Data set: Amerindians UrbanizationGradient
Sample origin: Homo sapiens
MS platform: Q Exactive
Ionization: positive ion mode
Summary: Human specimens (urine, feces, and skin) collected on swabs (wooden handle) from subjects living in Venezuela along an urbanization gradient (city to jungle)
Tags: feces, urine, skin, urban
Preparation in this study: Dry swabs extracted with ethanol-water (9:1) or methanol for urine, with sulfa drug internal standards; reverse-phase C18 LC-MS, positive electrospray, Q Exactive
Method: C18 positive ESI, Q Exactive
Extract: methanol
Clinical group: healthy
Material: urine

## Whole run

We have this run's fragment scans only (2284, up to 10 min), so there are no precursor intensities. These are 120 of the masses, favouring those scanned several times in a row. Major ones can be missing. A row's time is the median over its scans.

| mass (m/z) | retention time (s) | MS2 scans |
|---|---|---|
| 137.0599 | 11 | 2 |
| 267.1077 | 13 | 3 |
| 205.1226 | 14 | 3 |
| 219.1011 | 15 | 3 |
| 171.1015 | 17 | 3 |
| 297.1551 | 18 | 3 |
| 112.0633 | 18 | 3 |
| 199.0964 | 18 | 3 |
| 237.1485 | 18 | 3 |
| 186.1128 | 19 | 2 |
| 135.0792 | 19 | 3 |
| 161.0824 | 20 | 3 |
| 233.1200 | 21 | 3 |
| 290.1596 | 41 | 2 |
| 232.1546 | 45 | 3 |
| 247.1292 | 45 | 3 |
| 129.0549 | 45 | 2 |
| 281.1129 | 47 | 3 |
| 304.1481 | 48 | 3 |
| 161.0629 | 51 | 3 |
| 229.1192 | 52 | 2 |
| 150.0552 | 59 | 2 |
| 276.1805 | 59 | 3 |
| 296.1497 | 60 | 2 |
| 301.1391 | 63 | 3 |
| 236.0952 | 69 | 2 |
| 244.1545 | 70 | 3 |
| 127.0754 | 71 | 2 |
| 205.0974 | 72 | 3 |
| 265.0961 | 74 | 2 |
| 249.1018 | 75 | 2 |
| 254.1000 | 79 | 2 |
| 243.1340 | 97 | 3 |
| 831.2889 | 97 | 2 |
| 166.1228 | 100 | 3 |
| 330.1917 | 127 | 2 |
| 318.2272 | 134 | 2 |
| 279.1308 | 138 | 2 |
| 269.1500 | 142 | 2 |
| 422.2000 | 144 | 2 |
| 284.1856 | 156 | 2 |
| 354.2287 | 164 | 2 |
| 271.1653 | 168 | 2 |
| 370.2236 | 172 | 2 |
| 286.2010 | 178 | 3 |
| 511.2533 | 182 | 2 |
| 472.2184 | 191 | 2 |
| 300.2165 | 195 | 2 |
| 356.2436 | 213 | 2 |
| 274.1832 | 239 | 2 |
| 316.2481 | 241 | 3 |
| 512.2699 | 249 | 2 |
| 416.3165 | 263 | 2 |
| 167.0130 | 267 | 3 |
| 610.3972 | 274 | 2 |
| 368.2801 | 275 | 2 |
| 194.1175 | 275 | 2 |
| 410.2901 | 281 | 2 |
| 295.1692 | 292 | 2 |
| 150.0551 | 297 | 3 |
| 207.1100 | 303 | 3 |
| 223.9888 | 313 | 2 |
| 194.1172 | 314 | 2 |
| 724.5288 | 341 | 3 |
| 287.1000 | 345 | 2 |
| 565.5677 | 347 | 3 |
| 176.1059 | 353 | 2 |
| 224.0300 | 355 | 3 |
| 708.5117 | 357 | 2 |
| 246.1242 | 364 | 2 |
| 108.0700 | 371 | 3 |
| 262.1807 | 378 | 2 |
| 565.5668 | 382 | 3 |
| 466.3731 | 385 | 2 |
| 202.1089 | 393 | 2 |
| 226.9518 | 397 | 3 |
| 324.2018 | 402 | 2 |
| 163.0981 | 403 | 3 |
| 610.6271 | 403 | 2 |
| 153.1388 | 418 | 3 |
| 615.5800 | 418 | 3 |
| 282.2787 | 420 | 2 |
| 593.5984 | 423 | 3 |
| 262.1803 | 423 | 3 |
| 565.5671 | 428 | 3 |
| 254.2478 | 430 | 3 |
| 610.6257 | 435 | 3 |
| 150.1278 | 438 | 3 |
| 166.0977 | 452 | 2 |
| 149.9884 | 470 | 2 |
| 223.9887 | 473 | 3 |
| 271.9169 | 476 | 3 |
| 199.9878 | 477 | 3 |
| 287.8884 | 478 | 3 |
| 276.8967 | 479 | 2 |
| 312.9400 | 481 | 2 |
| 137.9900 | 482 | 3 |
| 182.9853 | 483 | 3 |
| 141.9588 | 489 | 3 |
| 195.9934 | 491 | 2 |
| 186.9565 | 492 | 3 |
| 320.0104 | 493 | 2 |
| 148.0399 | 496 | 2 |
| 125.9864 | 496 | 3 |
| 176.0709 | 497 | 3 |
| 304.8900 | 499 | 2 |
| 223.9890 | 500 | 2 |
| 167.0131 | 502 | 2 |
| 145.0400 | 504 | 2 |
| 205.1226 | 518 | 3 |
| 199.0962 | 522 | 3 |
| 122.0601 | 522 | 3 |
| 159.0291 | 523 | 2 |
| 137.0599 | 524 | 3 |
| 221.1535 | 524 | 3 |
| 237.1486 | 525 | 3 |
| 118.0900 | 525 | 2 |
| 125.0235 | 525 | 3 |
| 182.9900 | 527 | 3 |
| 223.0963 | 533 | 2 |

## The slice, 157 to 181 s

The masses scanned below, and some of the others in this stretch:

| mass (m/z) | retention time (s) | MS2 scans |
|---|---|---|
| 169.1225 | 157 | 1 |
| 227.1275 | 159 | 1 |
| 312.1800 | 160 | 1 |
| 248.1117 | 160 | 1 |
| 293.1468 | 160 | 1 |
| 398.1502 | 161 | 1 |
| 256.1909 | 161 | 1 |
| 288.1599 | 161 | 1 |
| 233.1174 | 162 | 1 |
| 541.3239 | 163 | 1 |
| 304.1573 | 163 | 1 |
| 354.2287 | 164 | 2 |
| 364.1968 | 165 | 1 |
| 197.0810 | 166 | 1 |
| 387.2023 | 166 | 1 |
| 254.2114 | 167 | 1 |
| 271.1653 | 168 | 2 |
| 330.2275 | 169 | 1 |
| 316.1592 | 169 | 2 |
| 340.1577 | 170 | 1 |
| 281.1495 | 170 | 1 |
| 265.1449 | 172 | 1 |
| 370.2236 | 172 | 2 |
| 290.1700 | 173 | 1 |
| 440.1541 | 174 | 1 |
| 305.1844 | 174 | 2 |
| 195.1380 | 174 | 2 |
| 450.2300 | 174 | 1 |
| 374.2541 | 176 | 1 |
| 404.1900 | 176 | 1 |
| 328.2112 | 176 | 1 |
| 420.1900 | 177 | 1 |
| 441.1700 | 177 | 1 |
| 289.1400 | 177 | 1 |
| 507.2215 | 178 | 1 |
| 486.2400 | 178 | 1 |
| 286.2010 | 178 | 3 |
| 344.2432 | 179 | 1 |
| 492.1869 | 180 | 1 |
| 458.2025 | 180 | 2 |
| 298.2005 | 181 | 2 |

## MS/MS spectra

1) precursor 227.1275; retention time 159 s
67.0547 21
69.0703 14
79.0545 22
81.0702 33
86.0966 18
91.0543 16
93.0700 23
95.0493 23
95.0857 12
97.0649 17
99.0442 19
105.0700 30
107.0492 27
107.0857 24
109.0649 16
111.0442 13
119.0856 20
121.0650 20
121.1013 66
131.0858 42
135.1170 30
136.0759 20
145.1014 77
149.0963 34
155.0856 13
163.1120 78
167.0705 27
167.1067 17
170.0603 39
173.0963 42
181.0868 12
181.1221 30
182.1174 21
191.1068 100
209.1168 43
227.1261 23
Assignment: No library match. Formula: undetermined. Losses from the precursor: H2O to 209.1168, 2 H2O to 191.1068, 3 H2O to 173.0963, CH2O2 + H2O to 163.1120. Low-mass fragments fit 163.1120 C11H15O+, 149.0963 C10H13O+, 121.1013 C9H13+, 105.0700 C8H9+, 81.0702 C6H9+.

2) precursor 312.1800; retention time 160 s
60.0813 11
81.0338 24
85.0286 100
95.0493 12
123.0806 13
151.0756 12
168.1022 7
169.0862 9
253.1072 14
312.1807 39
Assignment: Fragments: 253.1072 C13H17O5+, 151.0756 C9H11O2+, 123.0806 C8H11O+, 95.0493 C6H7O+, 85.0286 C4H5O2+, 81.0338 C5H5O+. Tentative composition C16H26NO5+. Estimated probability 0.74.

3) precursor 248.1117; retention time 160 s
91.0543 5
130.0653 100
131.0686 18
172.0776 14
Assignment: C13H15N2O3+; most likely C13H14N2O3 as [M+H]+. No structure assigned. The selected precursor is its M+1 isotope peak. Estimated probability 0.72.

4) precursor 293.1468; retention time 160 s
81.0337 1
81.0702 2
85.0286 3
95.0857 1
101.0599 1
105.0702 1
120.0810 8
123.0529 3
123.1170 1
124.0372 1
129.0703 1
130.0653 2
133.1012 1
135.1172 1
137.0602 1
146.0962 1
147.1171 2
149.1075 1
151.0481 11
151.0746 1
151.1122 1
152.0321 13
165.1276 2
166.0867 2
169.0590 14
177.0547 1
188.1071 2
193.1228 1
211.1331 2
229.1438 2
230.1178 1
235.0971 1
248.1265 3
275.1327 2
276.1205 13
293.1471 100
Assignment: Fragments: 276.1205 C13H19NNaO4+, 169.0590 C5H10N2NaO3+, 152.0321 C5H7NNaO3+, 151.0481 C5H8N2NaO2+, 123.0529 C4H8N2NaO+, 120.0810 C8H10N+. Tentatively the lipid FA 8:1 amide of glutamine (C13H22N2O4, [M+Na]+). Estimated probability 0.53.

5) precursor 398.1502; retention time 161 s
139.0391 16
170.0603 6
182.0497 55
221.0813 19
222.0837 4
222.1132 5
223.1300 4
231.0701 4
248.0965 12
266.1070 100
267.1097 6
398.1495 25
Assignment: Tentatively 2-Methylthioribosyl-trans-zeatin, CSc1nc(NCC=C(C)CO)c2ncn(C3OC(CO)C(O)C3O)c2n1 (C16H23N5O5S, [M+H]+). Estimated probability 0.67.
Possible structures for C16H23N5O5S [M+H]+ (probability): 2-Methylthioribosyl-trans-zeatin, CSc1nc(NCC=C(C)CO)c2ncn(C3OC(CO)C(O)C3O)c2n1 0.67; none of these 0.33

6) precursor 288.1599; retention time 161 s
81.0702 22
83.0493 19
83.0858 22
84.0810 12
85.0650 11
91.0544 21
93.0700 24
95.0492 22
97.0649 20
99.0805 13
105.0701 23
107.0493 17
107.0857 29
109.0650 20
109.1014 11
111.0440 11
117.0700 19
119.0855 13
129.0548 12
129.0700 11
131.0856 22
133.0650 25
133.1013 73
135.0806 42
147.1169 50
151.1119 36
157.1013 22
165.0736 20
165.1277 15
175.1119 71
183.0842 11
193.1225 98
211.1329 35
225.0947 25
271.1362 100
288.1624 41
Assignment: Tentative composition C17H22NO3+. This ion alone may not settle the call. Estimated probability 0.67.

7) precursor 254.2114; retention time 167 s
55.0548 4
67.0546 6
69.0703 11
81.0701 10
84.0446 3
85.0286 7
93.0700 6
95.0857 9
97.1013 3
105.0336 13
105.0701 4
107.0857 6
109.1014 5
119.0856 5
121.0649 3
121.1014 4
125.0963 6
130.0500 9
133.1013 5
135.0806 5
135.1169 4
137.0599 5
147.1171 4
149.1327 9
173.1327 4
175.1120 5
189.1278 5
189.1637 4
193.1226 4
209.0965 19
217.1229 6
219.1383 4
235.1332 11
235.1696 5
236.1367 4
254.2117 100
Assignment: Tentative composition C15H28NO2+. This ion alone may not settle the call. Estimated probability 0.82.

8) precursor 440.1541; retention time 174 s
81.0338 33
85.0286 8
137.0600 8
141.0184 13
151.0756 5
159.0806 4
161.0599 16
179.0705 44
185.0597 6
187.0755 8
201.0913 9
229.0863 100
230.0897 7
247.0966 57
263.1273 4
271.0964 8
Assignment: Assigned ions: 247.0966 C14H15O4+, 229.0863 C14H13O3+, 179.0705 C10H11O3+, 81.0338 C5H5O+. Tentative composition C20H26NO10+. Estimated probability 0.55.

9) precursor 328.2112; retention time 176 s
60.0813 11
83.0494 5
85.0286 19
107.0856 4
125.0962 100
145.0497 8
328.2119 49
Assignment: Fragments: 125.0962 C8H13O+, 85.0286 C4H5O2+, 60.0813 C3H10N+. Tentative composition C17H30NO5+. Estimated probability 0.66.

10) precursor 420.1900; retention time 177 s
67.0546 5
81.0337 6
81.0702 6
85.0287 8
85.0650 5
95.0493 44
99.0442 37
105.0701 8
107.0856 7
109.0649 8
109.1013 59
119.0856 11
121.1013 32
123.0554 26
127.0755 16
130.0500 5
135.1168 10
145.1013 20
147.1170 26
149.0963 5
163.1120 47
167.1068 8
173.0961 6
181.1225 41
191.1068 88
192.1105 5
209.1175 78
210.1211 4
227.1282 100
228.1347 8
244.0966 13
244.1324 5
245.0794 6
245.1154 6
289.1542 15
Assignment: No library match. Formula: undetermined. Low-mass fragments fit 163.1120 C11H15O+, 121.1013 C9H13+, 109.1013 C8H13+, 99.0442 C5H7O2+, 95.0493 C6H7O+.

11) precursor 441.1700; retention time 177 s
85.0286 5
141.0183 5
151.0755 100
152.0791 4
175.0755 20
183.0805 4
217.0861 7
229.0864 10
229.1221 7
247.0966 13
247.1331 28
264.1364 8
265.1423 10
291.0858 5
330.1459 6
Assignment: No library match. Candidate ion formulas, none certain: C20H29N2O7S+, score 0.11.

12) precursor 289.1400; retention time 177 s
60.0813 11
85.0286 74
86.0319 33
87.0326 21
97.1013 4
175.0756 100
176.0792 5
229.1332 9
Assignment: Tentative composition C15H22NaO4+. This ion alone may not settle the call. Estimated probability 0.81.

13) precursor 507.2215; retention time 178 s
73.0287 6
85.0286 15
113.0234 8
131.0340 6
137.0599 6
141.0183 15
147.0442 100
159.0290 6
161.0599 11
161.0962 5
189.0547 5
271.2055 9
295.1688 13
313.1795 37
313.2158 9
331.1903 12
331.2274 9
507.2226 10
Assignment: Fragments: 313.1795 C20H25O3+, 147.0442 C9H7O2+, 85.0286 C4H5O2+. The ion is C26H35O10+. Estimated probability 0.91.

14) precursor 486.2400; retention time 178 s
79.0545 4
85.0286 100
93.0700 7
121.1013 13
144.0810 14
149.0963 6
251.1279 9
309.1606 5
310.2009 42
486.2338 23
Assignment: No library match. Formula: undetermined. Low-mass fragments fit 149.0963 C10H13O+, 144.0810 C10H10N+, 121.1013 C9H13+, 93.0700 C7H9+, 85.0286 C4H5O2+.

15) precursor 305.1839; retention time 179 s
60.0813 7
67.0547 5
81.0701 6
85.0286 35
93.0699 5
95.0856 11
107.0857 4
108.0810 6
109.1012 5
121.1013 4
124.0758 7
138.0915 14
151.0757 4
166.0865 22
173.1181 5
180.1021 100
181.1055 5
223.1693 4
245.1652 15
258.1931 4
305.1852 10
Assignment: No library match. Formula: undetermined. Low-mass fragments fit 138.0915 C8H12NO+, 124.0758 C7H10NO+, 95.0856 C7H11+, 85.0286 C4H5O2+, 60.0813 C3H10N+.

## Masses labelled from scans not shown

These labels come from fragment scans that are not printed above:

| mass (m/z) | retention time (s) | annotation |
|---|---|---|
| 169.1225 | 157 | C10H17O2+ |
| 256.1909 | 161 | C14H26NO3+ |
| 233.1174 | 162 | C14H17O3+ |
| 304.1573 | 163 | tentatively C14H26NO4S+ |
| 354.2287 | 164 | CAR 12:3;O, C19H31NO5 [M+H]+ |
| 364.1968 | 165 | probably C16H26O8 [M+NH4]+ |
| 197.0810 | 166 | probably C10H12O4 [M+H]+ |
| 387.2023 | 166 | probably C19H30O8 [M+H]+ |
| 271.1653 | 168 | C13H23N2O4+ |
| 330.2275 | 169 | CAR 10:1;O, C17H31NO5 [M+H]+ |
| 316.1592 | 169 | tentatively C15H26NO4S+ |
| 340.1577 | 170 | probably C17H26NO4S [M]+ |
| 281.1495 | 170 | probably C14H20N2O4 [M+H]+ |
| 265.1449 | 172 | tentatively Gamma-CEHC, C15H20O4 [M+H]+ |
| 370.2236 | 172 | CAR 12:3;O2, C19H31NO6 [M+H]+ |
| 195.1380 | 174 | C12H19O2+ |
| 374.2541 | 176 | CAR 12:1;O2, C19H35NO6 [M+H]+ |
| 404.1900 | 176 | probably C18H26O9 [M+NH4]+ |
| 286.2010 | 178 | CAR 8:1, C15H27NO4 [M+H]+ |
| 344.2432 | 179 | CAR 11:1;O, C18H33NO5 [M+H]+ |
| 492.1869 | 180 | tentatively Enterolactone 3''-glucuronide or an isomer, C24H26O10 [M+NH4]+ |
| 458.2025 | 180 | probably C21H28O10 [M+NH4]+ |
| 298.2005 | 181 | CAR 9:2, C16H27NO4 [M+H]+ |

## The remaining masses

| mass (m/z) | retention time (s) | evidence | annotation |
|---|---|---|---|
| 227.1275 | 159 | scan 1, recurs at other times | unlabelled (perhaps background, or a peak's tail) |
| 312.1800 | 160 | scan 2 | tentatively C16H26NO5+ |
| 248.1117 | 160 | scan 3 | perhaps an isotope peak of C13H15N2O3+ |
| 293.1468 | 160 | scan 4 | tentatively FA 8:1 amide of glutamine, C13H22N2O4 [M+Na]+ |
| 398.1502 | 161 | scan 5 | tentatively 2-Methylthioribosyl-trans-zeatin, C16H23N5O5S [M+H]+ |
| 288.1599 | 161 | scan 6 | tentatively C17H22NO3+ |
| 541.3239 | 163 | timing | probably [2M+H]+ of the molecule that gives 293.1468 (tentatively FA 8:1 amide of glutamine) |
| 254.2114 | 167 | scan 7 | tentatively C15H28NO2+ |
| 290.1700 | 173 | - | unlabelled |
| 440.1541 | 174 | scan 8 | tentatively C20H26NO10+ |
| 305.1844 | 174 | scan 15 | unlabelled |
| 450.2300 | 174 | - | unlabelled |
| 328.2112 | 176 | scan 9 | tentatively C17H30NO5+ |
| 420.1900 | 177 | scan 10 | unlabelled |
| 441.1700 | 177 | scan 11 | unlabelled |
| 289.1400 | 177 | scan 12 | tentatively C15H22NaO4+ |
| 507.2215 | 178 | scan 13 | C26H35O10+ |
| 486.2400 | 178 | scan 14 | unlabelled |

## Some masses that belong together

- At 160 s, 2 masses probably come from one molecule, tentatively FA 8:1 amide of glutamine (C13H22N2O4): 293.1468 [M+Na]+ and 541.3239 [2M+H]+.